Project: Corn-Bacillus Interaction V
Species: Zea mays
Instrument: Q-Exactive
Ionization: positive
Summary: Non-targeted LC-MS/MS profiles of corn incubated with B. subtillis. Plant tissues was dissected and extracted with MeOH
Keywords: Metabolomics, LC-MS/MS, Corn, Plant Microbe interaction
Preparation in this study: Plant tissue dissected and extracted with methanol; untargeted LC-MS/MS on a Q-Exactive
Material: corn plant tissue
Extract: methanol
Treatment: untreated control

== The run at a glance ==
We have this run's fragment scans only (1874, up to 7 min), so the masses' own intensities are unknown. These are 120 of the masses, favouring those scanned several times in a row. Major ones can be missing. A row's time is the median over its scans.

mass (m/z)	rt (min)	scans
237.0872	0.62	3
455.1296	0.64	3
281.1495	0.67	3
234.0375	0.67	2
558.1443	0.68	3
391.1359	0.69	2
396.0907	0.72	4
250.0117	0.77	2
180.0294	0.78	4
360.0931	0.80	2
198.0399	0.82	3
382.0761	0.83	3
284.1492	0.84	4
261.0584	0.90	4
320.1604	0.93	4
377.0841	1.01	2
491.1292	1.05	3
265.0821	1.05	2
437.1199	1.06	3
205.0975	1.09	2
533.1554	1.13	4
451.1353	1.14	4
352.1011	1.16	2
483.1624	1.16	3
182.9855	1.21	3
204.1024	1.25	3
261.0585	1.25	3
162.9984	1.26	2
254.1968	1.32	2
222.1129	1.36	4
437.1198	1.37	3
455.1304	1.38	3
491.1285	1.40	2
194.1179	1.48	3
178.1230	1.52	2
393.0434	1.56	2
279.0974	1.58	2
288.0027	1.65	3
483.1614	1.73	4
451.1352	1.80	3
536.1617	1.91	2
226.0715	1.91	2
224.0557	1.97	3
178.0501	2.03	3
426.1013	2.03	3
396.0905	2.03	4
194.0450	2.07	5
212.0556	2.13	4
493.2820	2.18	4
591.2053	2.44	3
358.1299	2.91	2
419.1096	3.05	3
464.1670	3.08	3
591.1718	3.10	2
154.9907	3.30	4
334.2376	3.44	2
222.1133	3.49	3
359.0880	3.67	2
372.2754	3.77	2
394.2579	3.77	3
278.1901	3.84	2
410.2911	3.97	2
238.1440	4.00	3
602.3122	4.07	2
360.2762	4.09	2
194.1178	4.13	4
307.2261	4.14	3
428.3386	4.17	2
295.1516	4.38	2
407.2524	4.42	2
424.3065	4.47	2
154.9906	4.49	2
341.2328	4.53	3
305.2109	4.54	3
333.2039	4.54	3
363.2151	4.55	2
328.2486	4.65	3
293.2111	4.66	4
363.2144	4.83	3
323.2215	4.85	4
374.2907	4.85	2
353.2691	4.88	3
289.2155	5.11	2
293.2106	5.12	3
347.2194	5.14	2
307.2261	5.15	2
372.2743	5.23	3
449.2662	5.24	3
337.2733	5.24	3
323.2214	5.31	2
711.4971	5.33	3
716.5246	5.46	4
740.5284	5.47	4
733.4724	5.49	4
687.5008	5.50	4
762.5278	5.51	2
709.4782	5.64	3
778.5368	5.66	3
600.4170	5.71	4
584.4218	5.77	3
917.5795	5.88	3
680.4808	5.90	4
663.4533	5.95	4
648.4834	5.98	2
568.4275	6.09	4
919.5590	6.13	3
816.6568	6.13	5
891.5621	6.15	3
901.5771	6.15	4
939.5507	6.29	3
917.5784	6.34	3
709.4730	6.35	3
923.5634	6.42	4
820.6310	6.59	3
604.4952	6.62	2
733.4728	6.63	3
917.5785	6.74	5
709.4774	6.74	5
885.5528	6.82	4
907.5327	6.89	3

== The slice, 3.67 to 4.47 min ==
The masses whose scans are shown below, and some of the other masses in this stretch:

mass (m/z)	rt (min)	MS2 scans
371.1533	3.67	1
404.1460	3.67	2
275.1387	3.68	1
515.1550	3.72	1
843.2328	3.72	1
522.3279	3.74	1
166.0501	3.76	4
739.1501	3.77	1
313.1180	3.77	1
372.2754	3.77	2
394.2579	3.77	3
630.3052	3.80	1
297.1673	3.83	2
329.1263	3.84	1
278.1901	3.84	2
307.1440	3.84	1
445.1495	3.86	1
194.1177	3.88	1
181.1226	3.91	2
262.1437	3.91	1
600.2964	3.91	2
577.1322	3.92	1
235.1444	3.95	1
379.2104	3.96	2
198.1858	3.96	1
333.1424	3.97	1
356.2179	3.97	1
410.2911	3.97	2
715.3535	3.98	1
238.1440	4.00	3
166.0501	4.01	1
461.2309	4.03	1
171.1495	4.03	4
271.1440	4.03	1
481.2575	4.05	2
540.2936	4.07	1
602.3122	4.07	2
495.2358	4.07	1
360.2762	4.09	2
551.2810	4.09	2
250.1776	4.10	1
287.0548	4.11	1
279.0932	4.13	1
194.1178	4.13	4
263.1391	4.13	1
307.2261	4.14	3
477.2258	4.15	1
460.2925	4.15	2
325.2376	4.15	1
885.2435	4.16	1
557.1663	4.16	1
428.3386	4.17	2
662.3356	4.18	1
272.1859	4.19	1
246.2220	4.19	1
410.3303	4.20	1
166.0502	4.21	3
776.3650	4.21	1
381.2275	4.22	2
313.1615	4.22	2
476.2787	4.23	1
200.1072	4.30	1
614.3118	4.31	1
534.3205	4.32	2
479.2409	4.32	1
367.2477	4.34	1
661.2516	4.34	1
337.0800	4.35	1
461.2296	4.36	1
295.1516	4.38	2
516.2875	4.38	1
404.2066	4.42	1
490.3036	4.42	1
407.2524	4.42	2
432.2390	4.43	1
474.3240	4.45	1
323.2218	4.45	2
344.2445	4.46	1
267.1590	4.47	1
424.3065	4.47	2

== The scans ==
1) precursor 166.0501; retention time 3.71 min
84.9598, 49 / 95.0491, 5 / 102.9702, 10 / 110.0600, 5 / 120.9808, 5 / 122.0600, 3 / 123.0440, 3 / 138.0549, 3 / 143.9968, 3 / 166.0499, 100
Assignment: Reads as calcium adduct ion (CaC2H12N3O3+).

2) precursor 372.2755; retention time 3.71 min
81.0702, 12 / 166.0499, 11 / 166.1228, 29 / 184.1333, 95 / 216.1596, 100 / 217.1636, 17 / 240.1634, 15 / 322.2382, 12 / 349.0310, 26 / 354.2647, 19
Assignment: Tentative composition C20H38NO5+. This scan alone may not settle the call.
Annotated peaks: m/z 81.0702 C6H9+; m/z 166.0499 C8H8NO3+; m/z 166.1228 C10H16NO+; m/z 184.1333 C10H18NO2+; m/z 216.1596 C11H22NO3+; m/z 322.2382 C19H32NO3+; m/z 354.2647 C20H36NO4+ loss of H2O

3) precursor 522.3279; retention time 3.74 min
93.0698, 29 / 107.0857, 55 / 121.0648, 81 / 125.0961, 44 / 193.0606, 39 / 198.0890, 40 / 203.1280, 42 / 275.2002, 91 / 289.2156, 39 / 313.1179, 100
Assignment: Composition C25H48NO10+; not identified further.
Annotated peaks: m/z 93.0698 C7H9+; m/z 107.0857 C8H11+; m/z 121.0648 C8H9O+; m/z 125.0961 C8H13O+; m/z 198.0890 C10H14O4+•; m/z 203.1280 C10H19O4+; m/z 275.2002 C18H27O2+

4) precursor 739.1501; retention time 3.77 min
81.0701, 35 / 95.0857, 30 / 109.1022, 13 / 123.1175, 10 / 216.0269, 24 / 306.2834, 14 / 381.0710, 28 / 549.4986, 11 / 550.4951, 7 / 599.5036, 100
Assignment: Fragments with one fitting formula: 123.1175 C9H15+, 109.1022 C8H13+, 95.0857 C7H11+, 81.0701 C6H9+. No formula scored well. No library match.

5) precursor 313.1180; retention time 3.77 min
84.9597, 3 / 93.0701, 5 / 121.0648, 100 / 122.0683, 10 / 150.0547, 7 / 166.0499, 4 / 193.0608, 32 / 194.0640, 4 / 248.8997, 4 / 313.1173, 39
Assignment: Fragments with one fitting formula: 93.0701 C7H9+. Ranked ion formulas (unconfirmed): C17H17N2O4+ 0.46. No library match.

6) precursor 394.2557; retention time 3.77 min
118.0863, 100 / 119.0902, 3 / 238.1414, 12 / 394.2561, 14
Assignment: Tentative composition C20H37NNaO5+. Another ion of the same compound would help confirm this.
Annotated peaks: m/z 118.0863 C5H12NO2+; m/z 238.1414 C11H21NNaO3+; m/z 394.2561 C20H37NNaO5+ (precursor)

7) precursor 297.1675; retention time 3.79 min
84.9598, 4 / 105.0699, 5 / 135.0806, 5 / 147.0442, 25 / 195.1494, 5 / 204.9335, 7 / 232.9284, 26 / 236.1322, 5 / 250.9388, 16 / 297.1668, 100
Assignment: Reads as inorganic or metal-containing ion. This scan alone may not settle the call.

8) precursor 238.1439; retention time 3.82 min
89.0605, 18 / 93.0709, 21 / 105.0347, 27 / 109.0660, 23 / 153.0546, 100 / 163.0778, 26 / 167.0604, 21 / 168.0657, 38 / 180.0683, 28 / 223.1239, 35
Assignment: Fragments with one fitting formula: 93.0709 C7H9+, 89.0605 C4H9O2+. No formula scored well. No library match.

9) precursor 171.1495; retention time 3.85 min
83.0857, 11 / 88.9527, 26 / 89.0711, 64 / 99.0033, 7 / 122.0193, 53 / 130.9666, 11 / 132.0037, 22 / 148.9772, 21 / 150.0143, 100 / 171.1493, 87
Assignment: Tentative composition C9H19N2O+. The call may need more than this one scan. Much of the strong signal is not assigned to this ion.

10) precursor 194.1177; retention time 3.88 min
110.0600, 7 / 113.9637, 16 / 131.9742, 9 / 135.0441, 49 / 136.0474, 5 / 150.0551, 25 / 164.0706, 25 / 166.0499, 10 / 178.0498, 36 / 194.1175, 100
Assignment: Ion C11H16NO2+, likely [M+H]+ of C11H15NO2; structure open.
Annotated peaks: m/z 110.0600 C6H8NO+ loss of C5H8O; m/z 135.0441 C8H7O2+ loss of C3H9N; m/z 150.0551 C8H8NO2+ loss of C3H8; m/z 164.0706 C9H10NO2+ loss of C2H6; m/z 194.1175 C11H16NO2+ (precursor)

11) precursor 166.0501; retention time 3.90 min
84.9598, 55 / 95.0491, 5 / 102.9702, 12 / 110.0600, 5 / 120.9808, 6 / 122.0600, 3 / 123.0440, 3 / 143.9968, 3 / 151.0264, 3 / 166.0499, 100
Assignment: Reads as calcium adduct ion (CaC2H12N3O3+).

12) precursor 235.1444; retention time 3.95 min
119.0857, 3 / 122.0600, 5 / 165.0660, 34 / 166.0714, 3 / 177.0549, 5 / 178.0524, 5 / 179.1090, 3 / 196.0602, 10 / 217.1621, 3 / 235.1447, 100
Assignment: Tentative composition C13H19N2O2+. Another ion of the same compound would help confirm this.
Annotated peaks: m/z 119.0857 C9H11+; m/z 122.0600 C7H8NO+; m/z 165.0660 C8H9N2O2+ loss of C5H10; m/z 235.1447 C13H19N2O2+ (precursor)

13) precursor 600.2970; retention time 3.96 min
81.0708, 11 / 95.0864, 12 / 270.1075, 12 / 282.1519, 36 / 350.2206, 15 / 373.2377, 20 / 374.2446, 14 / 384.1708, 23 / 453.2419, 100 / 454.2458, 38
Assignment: Tentative composition C25H42N7O10+. The call may need more than this one scan.
Annotated peaks: m/z 81.0708 C6H9+; m/z 95.0864 C7H11+; m/z 270.1075 C11H16N3O5+; m/z 282.1519 C7H20N7O5+; m/z 374.2446 C21H32N3O3+; m/z 384.1708 C12H26N5O9+; m/z 453.2419 C19H37N2O10+

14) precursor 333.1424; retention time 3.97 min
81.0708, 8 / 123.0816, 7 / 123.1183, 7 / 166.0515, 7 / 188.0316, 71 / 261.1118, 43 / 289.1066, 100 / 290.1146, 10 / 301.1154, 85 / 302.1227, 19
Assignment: Mass differences fit CH4O to 301.1154. Fragments with one fitting formula: 123.0816 C8H11O+, 81.0708 C6H9+. No formula scored well. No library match.

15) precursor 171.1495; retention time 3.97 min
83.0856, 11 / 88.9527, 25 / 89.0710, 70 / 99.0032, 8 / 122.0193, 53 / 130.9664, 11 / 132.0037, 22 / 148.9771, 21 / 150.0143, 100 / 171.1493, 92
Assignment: Tentative composition C9H19N2O+. The call may need more than this one scan. Much of the strong signal is not assigned to this ion.

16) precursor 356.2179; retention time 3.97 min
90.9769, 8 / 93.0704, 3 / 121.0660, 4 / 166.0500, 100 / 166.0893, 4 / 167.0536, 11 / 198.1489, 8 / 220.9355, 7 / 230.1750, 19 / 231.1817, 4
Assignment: Tentative composition C17H30N3O5+. The call may need more than this one scan.
Annotated peaks: m/z 166.0500 C8H8NO3+; m/z 198.1489 C11H20NO2+; m/z 230.1750 C12H24NO3+
Candidates for C17H29N3O5 [M+H]+, with the chance of each: 34% N(alpha)-acetyl-N(tele)-(1,4-dihydroxynonan-3-yl)-histidine, CCCCCC(O)C(CCO)n1cnc(CC(NC(C)=O)C(=O)O)c1; 66% not listed

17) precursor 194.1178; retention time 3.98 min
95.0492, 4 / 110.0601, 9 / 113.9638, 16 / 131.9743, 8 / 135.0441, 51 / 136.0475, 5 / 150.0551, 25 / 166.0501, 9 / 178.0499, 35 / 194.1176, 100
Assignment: Ion C11H16NO2+, likely [M+H]+ of C11H15NO2; structure open.
Annotated peaks: m/z 95.0492 C6H7O+ loss of C5H9NO; m/z 110.0601 C6H8NO+ loss of C5H8O; m/z 135.0441 C8H7O2+ loss of C3H9N; m/z 150.0551 C8H8NO2+ loss of C3H8; m/z 194.1176 C11H16NO2+ (precursor)

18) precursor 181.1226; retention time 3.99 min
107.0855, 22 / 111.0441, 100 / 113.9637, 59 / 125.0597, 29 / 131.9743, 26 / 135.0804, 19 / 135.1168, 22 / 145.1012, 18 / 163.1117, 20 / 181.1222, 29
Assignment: Ion C11H17O2+, likely [M+H]+ of C11H16O2; structure open.
Annotated peaks: m/z 107.0855 C8H11+ loss of C3H6O2; m/z 111.0441 C6H7O2+ loss of C5H10; m/z 125.0597 C7H9O2+ loss of C4H8; m/z 135.0804 C9H11O+ loss of C2H6O; m/z 135.1168 C10H15+ loss of CH2O2; m/z 145.1012 C11H13+ loss of 2 H2O; m/z 163.1117 C11H15O+ loss of H2O; m/z 181.1222 C11H17O2+ (precursor)

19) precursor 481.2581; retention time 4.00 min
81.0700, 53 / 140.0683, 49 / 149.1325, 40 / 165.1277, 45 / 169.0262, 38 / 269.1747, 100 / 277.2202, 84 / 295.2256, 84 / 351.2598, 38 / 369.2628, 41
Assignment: Fragments with one fitting formula: 149.1325 C11H17+, 81.0700 C6H9+. No formula scored well. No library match.

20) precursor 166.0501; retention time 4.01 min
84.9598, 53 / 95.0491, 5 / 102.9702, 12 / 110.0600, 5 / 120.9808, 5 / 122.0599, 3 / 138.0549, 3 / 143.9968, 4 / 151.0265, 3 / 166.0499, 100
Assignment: Reads as calcium adduct ion (CaC2H12N3O3+).

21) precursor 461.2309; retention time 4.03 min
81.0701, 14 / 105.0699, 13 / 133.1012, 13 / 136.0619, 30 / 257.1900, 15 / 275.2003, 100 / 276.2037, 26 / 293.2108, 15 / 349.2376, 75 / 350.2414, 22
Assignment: Fragments with one fitting formula: 133.1012 C10H13+, 105.0699 C8H9+, 81.0701 C6H9+. No formula scored well. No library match.

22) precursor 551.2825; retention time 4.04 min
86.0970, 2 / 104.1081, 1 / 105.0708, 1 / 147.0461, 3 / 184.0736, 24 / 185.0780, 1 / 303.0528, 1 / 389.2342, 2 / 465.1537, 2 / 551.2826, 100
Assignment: Fragments with one fitting formula: 105.0708 C8H9+, 104.1081 C5H14NO+, 86.0970 C5H12N+. No formula scored well. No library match.

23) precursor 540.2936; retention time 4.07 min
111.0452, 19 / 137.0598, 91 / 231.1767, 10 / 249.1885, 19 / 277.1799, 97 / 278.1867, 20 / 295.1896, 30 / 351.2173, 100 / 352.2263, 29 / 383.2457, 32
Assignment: Fragments with one fitting formula: 111.0452 C6H7O2+. No formula scored well. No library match.

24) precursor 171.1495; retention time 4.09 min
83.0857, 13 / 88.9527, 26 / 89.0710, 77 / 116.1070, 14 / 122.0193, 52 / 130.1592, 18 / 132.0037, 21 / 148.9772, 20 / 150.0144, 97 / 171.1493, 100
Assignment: Tentative composition C9H19N2O+. Possibly formed in the source. Much of the strong signal is not assigned to this ion.

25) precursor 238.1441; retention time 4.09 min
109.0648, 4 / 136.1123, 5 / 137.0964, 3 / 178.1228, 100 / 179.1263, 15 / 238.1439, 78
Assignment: Ion C13H20NO3+, likely [M+H]+ of C13H19NO3; structure open.
Annotated peaks: m/z 109.0648 C7H9O+; m/z 136.1123 C9H14N+; m/z 178.1228 C11H16NO+ loss of C2H4O2; m/z 238.1439 C13H20NO3+ (precursor)

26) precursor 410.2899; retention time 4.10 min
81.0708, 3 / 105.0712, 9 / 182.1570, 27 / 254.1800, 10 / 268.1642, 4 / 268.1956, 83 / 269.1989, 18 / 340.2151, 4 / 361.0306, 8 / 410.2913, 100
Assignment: Tentative composition C23H40NO5+. This scan alone may not settle the call.

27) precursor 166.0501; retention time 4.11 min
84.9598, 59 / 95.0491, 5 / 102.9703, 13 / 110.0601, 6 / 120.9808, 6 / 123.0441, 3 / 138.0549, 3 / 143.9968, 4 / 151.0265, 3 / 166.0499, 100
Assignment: Reads as calcium adduct ion (CaC2H12N3O3+).

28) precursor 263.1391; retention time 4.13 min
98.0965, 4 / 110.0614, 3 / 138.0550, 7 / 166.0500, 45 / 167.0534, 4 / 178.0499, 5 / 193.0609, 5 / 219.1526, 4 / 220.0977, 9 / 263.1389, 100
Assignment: Ion C14H19N2O3+, likely [M+H]+ of C14H18N2O3; structure open. Class: Benzodiazepines.
Annotated peaks: m/z 98.0965 C6H12N+; m/z 138.0550 C7H8NO2+; m/z 166.0500 C8H8NO3+ loss of C6H11N; m/z 178.0499 C9H8NO3+ loss of C5H11N; m/z 193.0609 C9H9N2O3+ loss of C5H10; m/z 220.0977 C12H14NO3+ loss of C2H5N; m/z 263.1389 C14H19N2O3+ (precursor)

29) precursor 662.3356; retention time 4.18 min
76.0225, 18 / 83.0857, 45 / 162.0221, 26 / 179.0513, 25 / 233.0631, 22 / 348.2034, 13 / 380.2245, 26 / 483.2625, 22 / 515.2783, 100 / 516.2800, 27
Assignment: Tentative composition C30H52N3O11S+. This scan alone may not settle the call.
Annotated peaks: m/z 76.0225 C2H6NS+; m/z 83.0857 C6H11+; m/z 162.0221 C5H8NO3S+; m/z 179.0513 C8H9N3S+•; m/z 348.2034 C16H30NO7+; m/z 380.2245 C21H34NO3S+; m/z 483.2625 C22H43O9S+

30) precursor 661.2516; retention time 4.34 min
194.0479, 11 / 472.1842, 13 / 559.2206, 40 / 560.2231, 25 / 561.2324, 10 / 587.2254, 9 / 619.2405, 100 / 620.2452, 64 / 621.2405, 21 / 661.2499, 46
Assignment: Mass differences fit C2H2O to 619.2405. No formula scored well. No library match.

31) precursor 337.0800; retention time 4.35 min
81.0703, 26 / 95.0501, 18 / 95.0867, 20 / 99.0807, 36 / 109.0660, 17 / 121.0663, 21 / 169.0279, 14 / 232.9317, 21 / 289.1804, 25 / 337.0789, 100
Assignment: Fragments with one fitting formula: 95.0867 C7H11+, 95.0501 C6H7O+, 81.0703 C6H9+. No formula scored well. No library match.

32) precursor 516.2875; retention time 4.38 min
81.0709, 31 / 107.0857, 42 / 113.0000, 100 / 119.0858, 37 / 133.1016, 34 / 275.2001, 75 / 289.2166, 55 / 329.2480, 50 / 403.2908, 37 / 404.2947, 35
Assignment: Fragments with one fitting formula: 133.1016 C10H13+, 119.0858 C9H11+, 107.0857 C8H11+, 81.0709 C6H9+. No formula scored well. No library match.

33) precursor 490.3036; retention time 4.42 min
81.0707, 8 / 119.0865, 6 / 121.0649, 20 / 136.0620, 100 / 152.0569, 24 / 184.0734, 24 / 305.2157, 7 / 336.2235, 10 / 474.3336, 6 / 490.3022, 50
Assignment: Fragments with one fitting formula: 119.0865 C9H11+, 81.0707 C6H9+. No formula scored well. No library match.

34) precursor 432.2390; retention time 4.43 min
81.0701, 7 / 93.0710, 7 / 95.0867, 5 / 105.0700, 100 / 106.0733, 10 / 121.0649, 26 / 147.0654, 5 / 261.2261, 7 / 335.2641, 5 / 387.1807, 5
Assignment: Tentative composition C24H34NO6+.
Annotated peaks: m/z 81.0701 C6H9+; m/z 93.0710 C7H9+; m/z 105.0700 C8H9+; m/z 121.0649 C8H9O+; m/z 147.0654 C6H11O4+; m/z 387.1807 C22H27O6+ loss of C2H7N
Candidates for C24H30O6 [M+NH4]+, with the chance of each: 9% Cc1ccc(C2OC3COC(c4ccc(C(C)C)cc4)OC3C(C(O)CO)O2)cc1 (in silico); 3% CCc1ccc(C2OC3COC(c4ccc(CC)cc4)OC3C(C(O)CO)O2)cc1; 3% Cc1ccc(C2OCC3OC(c4ccc(C(C)C)cc4)OC(C(O)CO)C3O2)cc1 (in silico); 85% not listed

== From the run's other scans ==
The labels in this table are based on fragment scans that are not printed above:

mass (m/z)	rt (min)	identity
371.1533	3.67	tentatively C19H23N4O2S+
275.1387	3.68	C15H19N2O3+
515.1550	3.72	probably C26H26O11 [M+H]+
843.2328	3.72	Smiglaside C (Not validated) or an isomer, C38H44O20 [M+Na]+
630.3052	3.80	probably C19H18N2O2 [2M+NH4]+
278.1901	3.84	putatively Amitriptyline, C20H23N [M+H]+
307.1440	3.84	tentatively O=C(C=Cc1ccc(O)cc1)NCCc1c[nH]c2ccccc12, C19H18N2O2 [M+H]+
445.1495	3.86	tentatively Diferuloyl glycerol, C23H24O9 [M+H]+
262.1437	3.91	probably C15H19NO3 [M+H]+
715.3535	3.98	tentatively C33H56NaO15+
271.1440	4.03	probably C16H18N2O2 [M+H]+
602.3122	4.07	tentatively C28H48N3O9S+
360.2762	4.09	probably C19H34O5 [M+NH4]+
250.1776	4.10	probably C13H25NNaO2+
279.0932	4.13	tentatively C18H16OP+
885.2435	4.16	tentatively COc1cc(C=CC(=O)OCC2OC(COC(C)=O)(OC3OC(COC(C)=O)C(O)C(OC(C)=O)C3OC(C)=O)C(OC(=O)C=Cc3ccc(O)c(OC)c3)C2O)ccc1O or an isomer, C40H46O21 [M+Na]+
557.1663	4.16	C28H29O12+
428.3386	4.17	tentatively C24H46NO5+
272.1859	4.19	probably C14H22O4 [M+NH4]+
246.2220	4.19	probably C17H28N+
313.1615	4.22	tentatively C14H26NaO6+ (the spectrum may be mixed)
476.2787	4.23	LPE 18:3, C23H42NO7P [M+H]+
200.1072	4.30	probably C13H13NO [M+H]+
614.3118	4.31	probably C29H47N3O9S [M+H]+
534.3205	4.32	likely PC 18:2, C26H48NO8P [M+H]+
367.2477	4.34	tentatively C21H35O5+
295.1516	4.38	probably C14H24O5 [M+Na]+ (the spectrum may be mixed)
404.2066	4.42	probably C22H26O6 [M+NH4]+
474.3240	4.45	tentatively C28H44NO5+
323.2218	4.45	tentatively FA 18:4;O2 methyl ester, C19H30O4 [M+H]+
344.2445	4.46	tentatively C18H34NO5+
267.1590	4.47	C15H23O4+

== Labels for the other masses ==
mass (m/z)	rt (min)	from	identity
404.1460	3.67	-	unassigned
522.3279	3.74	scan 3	C25H48NO10+
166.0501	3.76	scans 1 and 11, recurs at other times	probably a calcium adduct ion (perhaps background, or a peak's tail)
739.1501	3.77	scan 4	unassigned
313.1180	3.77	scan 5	unassigned
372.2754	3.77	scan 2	tentatively C20H38NO5+
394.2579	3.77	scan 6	tentatively C20H37NNaO5+
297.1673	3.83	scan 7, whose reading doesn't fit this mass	unassigned
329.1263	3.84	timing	probably [M+Na]+ of the molecule that gives 307.1440 (tentatively O=C(C=Cc1ccc(O)cc1)NCCc1c[nH]c2ccccc12)
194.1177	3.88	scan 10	probably C11H15NO2 [M+H]+
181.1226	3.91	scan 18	probably C11H16O2 [M+H]+
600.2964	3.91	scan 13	tentatively C25H42N7O10+
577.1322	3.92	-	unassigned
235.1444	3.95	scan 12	tentatively C13H19N2O2+
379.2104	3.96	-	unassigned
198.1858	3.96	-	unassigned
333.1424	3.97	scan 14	unassigned
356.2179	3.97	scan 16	tentatively C17H30N3O5+
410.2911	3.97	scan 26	tentatively C23H40NO5+
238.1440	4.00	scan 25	probably C13H19NO3 [M+H]+
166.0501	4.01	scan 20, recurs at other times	probably a calcium adduct ion (perhaps background, or a peak's tail)
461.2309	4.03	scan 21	unassigned
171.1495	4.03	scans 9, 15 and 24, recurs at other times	tentatively C9H19N2O+ (the spectrum may be mixed) (perhaps background, or a peak's tail)
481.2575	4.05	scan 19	unassigned
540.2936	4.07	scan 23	unassigned
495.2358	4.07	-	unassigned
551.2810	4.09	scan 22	unassigned
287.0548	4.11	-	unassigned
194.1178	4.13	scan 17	probably C11H15NO2 [M+H]+
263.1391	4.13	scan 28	probably C14H18N2O3 [M+H]+
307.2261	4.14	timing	probably [M+H-2H2O]+ of the molecule that gives 360.2762 (C19H34O5)
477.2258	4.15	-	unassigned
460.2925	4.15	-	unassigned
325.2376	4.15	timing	probably [M+H-H2O]+ of the molecule that gives 360.2762 (C19H34O5)
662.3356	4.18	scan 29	tentatively C30H52N3O11S+
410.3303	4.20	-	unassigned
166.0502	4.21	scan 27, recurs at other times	probably a calcium adduct ion (perhaps background, or a peak's tail)
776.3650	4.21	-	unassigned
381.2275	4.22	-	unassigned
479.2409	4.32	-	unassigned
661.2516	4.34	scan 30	unassigned
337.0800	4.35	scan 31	unassigned
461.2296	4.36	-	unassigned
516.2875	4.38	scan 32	unassigned
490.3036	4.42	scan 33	unassigned
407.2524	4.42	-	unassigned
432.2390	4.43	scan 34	tentatively C24H34NO6+
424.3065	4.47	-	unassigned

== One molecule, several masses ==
- At 3.84 min, 2 masses probably come from one molecule, tentatively O=C(C=Cc1ccc(O)cc1)NCCc1c[nH]c2ccccc12 (C19H18N2O2): 307.1440 [M+H]+ and 329.1263 [M+Na]+.
- At 4.09 min, 3 masses probably come from one molecule, C19H34O5: 360.2762 [M+NH4]+, 325.2376 [M+H-H2O]+ and 307.2261 [M+H-2H2O]+.